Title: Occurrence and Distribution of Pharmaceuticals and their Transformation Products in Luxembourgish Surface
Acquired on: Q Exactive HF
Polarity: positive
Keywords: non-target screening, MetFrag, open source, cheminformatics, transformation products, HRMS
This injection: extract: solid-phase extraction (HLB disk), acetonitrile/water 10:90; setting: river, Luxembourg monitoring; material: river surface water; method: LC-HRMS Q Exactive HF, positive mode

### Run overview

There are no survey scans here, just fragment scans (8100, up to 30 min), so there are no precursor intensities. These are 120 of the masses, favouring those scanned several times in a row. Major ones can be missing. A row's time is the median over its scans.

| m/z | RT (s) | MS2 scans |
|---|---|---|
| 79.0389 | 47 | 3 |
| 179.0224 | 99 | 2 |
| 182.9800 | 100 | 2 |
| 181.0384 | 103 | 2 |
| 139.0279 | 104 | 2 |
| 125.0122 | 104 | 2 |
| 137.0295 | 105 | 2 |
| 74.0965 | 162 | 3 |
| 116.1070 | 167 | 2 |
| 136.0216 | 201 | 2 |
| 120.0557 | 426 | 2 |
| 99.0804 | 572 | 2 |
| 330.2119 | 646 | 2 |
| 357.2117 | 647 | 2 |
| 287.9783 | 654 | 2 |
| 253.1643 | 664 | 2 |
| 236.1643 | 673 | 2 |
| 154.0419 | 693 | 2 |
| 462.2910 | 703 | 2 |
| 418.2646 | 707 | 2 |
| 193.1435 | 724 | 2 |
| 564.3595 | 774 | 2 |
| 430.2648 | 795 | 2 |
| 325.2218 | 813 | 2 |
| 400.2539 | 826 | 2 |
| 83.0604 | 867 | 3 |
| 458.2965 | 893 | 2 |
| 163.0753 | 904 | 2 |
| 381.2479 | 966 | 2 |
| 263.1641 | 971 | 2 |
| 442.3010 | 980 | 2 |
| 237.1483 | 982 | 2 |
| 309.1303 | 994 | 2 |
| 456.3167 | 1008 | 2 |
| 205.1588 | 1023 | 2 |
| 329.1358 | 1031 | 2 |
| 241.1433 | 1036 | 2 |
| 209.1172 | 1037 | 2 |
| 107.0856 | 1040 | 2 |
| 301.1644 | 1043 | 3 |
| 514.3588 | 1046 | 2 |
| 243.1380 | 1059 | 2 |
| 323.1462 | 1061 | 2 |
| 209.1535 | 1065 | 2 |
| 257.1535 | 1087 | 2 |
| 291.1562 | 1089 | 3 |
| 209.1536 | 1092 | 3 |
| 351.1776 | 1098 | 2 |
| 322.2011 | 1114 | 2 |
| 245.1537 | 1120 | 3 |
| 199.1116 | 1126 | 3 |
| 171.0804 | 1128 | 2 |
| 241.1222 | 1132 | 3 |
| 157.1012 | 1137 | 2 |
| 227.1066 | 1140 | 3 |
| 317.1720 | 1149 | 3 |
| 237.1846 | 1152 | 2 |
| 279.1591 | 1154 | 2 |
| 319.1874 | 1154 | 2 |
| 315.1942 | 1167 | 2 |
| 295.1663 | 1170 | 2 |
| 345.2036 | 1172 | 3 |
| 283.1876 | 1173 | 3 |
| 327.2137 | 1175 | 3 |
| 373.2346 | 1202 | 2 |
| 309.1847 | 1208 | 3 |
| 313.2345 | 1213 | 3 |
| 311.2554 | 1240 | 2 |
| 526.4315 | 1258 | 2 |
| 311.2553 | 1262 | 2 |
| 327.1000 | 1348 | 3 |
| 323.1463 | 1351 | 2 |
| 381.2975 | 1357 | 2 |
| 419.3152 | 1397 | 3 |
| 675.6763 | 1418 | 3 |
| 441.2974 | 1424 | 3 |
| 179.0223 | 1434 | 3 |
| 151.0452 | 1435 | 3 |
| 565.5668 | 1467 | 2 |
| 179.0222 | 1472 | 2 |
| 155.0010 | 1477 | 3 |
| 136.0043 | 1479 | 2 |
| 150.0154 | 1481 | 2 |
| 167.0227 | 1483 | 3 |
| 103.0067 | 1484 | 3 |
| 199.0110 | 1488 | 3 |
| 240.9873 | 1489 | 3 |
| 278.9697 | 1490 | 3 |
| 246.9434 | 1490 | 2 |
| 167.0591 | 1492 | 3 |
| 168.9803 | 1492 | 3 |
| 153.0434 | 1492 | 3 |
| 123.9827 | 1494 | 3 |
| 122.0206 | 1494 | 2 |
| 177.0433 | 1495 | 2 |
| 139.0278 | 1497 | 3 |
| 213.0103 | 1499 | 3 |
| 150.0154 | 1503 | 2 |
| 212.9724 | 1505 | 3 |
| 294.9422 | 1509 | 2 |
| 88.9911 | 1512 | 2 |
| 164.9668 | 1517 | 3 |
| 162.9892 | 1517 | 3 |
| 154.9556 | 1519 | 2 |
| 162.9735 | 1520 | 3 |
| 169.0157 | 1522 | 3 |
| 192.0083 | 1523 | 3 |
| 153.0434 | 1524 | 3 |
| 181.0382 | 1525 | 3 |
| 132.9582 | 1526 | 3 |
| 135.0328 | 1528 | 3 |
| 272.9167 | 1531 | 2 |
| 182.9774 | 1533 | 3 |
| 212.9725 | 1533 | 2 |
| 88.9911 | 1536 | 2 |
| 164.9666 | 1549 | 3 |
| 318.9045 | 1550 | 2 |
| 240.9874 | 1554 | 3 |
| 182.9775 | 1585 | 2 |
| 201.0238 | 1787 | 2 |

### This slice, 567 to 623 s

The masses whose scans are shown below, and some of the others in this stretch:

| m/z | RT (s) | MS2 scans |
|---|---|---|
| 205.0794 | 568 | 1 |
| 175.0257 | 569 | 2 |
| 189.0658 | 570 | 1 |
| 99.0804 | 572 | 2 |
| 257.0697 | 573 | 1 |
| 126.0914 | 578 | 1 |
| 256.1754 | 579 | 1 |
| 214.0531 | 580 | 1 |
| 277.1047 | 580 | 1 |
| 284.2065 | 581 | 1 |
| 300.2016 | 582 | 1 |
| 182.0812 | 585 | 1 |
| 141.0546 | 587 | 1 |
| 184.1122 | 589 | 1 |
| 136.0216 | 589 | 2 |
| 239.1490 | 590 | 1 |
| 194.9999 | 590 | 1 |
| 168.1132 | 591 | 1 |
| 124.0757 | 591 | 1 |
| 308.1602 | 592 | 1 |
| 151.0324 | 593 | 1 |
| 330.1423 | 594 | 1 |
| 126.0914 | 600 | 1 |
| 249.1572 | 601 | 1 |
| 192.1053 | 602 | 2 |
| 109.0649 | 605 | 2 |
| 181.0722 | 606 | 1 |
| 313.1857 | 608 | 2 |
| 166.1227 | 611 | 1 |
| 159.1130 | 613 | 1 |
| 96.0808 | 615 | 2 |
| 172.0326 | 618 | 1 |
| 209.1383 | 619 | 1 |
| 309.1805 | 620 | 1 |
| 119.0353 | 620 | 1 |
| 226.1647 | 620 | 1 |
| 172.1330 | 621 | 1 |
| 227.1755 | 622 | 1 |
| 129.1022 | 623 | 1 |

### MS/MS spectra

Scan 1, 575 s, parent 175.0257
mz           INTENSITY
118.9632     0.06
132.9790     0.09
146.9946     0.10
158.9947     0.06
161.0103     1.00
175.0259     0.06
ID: Probably not a sample metabolite as such: calcium adduct ion, CaC3H12O4Na+.

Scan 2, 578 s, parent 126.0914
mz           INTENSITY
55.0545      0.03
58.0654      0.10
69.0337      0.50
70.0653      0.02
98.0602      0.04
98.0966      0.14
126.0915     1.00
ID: The ion is C7H12NO+.
Peak assignments: 126.0915 precursor | 98.0966 C6H12N+ loss of CO | 98.0602 C5H8NO+ loss of C2H4 | 70.0653 C4H8N+ loss of C3H4O | 69.0337 C4H5O+ loss of C3H7N | 58.0654 C3H8N+ loss of C4H4O | 55.0545 C4H7+ loss of C3H5NO

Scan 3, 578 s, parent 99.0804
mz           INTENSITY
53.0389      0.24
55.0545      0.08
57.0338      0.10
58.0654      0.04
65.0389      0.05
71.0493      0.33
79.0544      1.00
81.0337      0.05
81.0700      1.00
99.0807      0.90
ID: Ion C6H11O+, likely [M+H]+ of C6H10O; structure open.
Structure candidates for C6H10O [M+H]+, most likely first: Cyclohexanone, O=C1CCCCC1 0.12 | 3-methylcyclopentanone, CC1CCC(=O)C1 0.08 | 4-hexen-3-one, CC=CC(=O)CC 0.07 | something else 0.73
Peak assignments: 99.0807 precursor | 81.0700 C6H9+ loss of H2O | 71.0493 C4H7O+ loss of C2H4 | 65.0389 C5H5+ | 57.0338 C3H5O+ loss of C3H6 | 55.0545 C4H7+ loss of C2H4O | 53.0389 C4H5+ loss of C2H6O

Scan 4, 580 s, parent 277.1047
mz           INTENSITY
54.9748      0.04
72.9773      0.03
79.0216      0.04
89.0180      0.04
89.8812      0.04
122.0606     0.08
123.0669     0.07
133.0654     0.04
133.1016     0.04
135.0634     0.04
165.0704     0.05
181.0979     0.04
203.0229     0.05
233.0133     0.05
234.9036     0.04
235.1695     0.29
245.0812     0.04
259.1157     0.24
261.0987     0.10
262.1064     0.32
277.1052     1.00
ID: Best ion formula, uncertain: C10H22KO6+. This ion alone may not settle the call.

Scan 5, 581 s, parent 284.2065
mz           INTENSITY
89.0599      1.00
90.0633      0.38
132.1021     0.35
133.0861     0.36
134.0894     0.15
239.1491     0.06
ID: The ion is C12H30NO6+. Class: Organooxygen compounds.
Peak assignments: 239.1491 C10H23O6+ loss of C2H7N | 133.0861 C6H13O3+ | 89.0599 C4H9O2+

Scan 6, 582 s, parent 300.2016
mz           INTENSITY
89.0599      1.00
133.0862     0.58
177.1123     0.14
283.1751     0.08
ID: Hexaethylene glycol, OCCOCCOCCOCCOCCOCCO or a close isomer (C12H26O7, [M+NH4]+). Class: Organooxygen compounds.
Structure candidates for C12H26O7 [M+NH4]+, most likely first: Hexaethylene glycol, OCCOCCOCCOCCOCCOCCO 0.47 | something else 0.53
Peak assignments: 283.1751 C12H27O7+ loss of NH3 | 133.0862 C6H13O3+ | 89.0599 C4H9O2+

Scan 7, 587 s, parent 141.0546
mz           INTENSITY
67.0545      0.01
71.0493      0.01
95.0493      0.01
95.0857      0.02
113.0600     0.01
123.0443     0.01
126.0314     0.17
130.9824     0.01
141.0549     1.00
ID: Ion C7H9O3+, likely [M+H]+ of C7H8O3; structure open. Class: Pyrans.
Structure candidates for C7H8O3 [M+H]+, most likely first: Ethyl maltol, CCc1occc(=O)c1O 0.38 | 3-ethyl-5-hydroxypyran-4-one, CCc1cocc(O)c1=O 0.09 | 2,6-dihydroxy-4-methylcyclohexa-2,5-dien-1-one, CC1C=C(O)C(=O)C(O)=C1 0.05 | 3-Methoxycatechol, COc1cccc(O)c1O 0.04 | something else 0.44
Peak assignments: 141.0549 precursor | 126.0314 C6H6O3+• | 123.0443 C7H7O2+ loss of H2O | 113.0600 C6H9O2+ loss of CO | 95.0493 C6H7O+ loss of CH2O2 | 71.0493 C4H7O+ loss of C3H2O2 | 67.0545 C5H7+ loss of C2H2O3

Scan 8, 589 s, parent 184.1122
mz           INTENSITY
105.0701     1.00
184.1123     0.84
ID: Ion C13H14N+, likely [M]+ of C13H14N; structure open.
Structure candidates for C13H14N [M]+, most likely first: 1-[(3-methylphenyl)methyl]pyridin-1-ium, Cc1cccc(C[n+]2ccccc2)c1 0.18 | 1-(2-phenylethyl)pyridin-1-ium, c1ccc(CC[n+]2ccccc2)cc1 0.14 | 1-[(2-methylphenyl)methyl]pyridin-1-ium, Cc1ccccc1C[n+]1ccccc1 0.08 | something else 0.60
Peak assignments: 184.1123 precursor | 105.0701 C8H9+ loss of C5H5N

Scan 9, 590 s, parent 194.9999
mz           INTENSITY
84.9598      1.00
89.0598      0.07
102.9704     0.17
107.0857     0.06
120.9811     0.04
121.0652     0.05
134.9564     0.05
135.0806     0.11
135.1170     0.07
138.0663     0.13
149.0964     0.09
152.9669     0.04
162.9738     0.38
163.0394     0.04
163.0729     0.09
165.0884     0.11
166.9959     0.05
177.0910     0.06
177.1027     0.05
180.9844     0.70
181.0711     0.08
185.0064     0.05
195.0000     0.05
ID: Likely inorganic or metal-containing ion.

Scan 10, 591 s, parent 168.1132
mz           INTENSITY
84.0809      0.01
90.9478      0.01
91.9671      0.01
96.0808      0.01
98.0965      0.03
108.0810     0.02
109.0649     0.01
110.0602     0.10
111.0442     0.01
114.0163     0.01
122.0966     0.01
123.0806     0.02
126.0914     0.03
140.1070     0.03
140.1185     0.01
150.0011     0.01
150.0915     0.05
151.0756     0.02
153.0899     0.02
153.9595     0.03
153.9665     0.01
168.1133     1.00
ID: Best ion formula, uncertain: C8H14N3O+.
Peak assignments: 168.1133 precursor | 153.0899 C7H11N3O+• | 140.1185 C7H14N3+ loss of CO | 126.0914 C7H12NO+ loss of CH2N2 | 110.0602 C6H8NO+ loss of C2H6N2 | 109.0649 C7H9O+ loss of CH5N3 | 108.0810 C7H10N+ loss of CH4N2O | 98.0965 C6H12N+ loss of C2H2N2O | 96.0808 C6H10N+ loss of C2H4N2O | 84.0809 C5H10N+ loss of C3H4N2O

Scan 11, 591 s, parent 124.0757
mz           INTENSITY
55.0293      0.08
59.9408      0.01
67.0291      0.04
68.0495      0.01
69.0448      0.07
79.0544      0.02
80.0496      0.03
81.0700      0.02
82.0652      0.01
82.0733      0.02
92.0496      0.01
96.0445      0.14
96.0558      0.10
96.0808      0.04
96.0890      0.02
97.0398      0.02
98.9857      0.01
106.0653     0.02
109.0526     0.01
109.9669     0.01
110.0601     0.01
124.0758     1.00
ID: Ion C7H10NO+, likely [M+H]+ of C7H9NO; structure open.

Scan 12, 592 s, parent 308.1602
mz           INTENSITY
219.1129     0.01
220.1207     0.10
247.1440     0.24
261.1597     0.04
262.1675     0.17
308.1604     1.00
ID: C15H22N3O4+ fits the precursor's mass; [M+H]+ of C15H21N3O4. Structure not assigned.
Peak assignments: 308.1604 precursor | 247.1440 C14H19N2O2+ loss of CH3NO2 | 220.1207 C12H16N2O2+• | 219.1129 C12H15N2O2+ loss of C3H7NO2

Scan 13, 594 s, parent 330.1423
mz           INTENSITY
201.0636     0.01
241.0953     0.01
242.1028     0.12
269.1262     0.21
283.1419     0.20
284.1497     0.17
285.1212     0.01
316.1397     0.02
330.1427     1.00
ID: Comes out with scan 12, and together they fit one molecule, C15H21N3O4, as [M+H]+ there and [M+Na]+ here. Going by this scan only: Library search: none. Candidate ion formulas, none certain: C10H25N3O7P+, score 0.13; C15H21N3NaO4+, score 0.10.

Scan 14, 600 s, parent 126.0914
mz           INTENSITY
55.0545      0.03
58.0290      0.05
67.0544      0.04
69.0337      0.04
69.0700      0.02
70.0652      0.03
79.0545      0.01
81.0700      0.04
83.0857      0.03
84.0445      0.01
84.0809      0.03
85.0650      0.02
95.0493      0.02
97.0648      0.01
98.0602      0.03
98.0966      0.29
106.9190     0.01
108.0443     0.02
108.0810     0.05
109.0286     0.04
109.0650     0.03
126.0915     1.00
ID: The ion is C7H12NO+.
Peak assignments: 126.0915 precursor | 109.0650 C7H9O+ loss of NH3 | 108.0810 C7H10N+ loss of H2O | 98.0966 C6H12N+ loss of CO | 98.0602 C5H8NO+ loss of C2H4 | 97.0648 C6H9O+ loss of CH3N | 95.0493 C6H7O+ loss of CH5N | 85.0650 C5H9O+ loss of C2H3N | 84.0809 C5H10N+ loss of C2H2O | 84.0445 C4H6NO+ loss of C3H6 | 83.0857 C6H11+ loss of HNCO | 81.0700 C6H9+ loss of CH3NO | 79.0545 C6H7+ loss of CH5NO | 70.0652 C4H8N+ loss of C3H4O | 69.0700 C5H9+ loss of C2H3NO | 69.0337 C4H5O+ loss of C3H7N | 67.0544 C5H7+ loss of C2H5NO | 58.0290 C2H4NO+ loss of C5H8 | 55.0545 C4H7+ loss of C3H5NO

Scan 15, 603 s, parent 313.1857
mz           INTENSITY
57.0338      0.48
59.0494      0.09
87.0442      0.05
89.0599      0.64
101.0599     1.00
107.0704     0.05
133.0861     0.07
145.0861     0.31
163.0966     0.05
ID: Ion C13H29O8+, likely [M+H]+ of C13H28O8; structure open. Class: Glycerolipids.
Structure candidates for C13H28O8 [M+H]+, most likely first: OCCOCCOCCOCC(O)COCCOCCO (in silico) 0.13 | OCCOCCOCCOCC(CO)OCCOCCO 0.08 | OCCOCCOCC(COCCO)OCCOCCO 0.04 | pentaerythritol ethoxylate (3/4 EO/OH), OCCOCC(COCCO)(COCCO)COCCO 0.03 | something else 0.72
Peak assignments: 163.0966 C7H15O4+ | 145.0861 C7H13O3+ | 133.0861 C6H13O3+ | 107.0704 C4H11O3+ | 101.0599 C5H9O2+ | 89.0599 C4H9O2+ | 87.0442 C4H7O2+ | 59.0494 C3H7O+ | 57.0338 C3H5O+

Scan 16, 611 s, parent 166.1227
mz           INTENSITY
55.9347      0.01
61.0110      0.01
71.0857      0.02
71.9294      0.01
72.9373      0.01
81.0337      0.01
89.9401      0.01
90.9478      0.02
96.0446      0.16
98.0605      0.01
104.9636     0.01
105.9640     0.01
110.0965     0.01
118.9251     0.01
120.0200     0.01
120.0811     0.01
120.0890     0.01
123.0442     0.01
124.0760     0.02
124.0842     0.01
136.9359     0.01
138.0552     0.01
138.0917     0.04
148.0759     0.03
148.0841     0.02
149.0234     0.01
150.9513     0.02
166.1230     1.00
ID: The ion is C10H16NO+.
Peak assignments: 166.1230 precursor | 138.0917 C8H12NO+ loss of C2H4 | 124.0760 C7H10NO+ loss of C3H6 | 120.0811 C8H10N+ loss of C2H6O | 110.0965 C7H12N+ loss of C3H4O | 98.0605 C5H8NO+ loss of C5H8 | 96.0446 C5H6NO+ loss of C5H10 | 81.0337 C5H5O+ loss of C5H11N | 71.0857 C5H11+ loss of C5H5NO

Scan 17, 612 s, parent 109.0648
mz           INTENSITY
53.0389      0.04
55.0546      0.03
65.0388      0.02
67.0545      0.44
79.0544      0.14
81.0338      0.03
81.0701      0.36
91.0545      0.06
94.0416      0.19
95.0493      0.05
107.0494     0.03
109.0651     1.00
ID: The ion is C7H9O+.
Peak assignments: 109.0651 precursor | 95.0493 C6H7O+ loss of CH2 | 94.0416 C6H6O+• | 91.0545 C7H7+ loss of H2O | 81.0701 C6H9+ loss of CO | 81.0338 C5H5O+ loss of C2H4 | 79.0544 C6H7+ loss of CH2O | 67.0545 C5H7+ loss of C2H2O | 65.0388 C5H5+ loss of C2H4O | 55.0546 C4H7+ loss of C3H2O | 53.0389 C4H5+ loss of C3H4O

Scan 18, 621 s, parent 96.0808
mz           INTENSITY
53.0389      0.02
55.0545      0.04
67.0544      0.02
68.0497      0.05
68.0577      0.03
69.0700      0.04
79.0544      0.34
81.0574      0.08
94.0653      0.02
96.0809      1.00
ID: The ion is C6H10N+.
Peak assignments: 96.0809 precursor | 79.0544 C6H7+ loss of NH3 | 69.0700 C5H9+ loss of HCN | 68.0497 C4H6N+ loss of C2H4 | 67.0544 C5H7+ loss of CH3N | 55.0545 C4H7+ loss of C2H3N | 53.0389 C4H5+ loss of C2H5N

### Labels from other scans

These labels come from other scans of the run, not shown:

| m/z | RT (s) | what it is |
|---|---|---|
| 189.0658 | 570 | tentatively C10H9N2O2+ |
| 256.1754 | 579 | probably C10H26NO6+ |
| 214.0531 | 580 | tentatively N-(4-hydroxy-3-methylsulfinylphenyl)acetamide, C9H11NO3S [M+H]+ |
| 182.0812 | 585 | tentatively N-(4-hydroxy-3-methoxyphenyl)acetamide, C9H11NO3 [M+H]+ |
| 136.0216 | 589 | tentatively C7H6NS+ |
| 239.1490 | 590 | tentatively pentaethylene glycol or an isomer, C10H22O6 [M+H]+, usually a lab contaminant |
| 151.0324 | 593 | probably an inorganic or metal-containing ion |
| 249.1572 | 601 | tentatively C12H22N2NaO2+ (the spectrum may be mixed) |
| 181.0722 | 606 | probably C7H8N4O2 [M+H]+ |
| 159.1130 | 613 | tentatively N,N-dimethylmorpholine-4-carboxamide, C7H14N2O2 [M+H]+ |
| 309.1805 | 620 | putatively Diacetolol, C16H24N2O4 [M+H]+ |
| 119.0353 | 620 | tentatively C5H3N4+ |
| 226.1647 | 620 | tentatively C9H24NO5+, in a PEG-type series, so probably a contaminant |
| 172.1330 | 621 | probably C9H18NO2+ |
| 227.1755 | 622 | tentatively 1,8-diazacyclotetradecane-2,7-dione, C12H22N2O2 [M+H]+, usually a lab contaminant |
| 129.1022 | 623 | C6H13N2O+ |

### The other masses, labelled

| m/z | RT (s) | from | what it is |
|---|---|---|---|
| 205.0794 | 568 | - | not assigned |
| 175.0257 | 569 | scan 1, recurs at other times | probably a calcium adduct ion (perhaps background, or a peak's tail) |
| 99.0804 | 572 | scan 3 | probably C6H10O [M+H]+ |
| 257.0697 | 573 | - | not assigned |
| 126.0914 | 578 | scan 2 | C7H12NO+ |
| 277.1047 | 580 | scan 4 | tentatively C10H22KO6+ |
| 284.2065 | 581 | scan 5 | C12H30NO6+ |
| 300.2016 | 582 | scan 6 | Hexaethylene glycol or an isomer, C12H26O7 [M+NH4]+, usually a lab contaminant |
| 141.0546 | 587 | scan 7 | probably C7H8O3 [M+H]+ |
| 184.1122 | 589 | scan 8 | probably C13H14N [M]+ |
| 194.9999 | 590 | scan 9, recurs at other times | probably an inorganic or metal-containing ion (perhaps background, or a peak's tail) |
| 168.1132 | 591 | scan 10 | tentatively C8H14N3O+ |
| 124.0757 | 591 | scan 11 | probably C7H9NO [M+H]+ |
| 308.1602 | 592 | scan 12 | probably C15H21N3O4 [M+H]+ |
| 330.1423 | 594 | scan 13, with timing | probably [M+Na]+ of the molecule that gives 308.1602 (C15H21N3O4) |
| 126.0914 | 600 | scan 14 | C7H12NO+ |
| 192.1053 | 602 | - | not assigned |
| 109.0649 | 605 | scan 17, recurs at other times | C7H9O+ (perhaps background, or a peak's tail) |
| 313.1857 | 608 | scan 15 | probably C13H28O8 [M+H]+ |
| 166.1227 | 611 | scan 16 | C10H16NO+ |
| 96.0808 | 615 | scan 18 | C6H10N+ |
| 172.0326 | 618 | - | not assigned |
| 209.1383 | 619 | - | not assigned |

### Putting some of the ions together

- At 592 s, 2 masses probably come from one molecule, C15H21N3O4: 308.1602 [M+H]+ and 330.1423 [M+Na]+.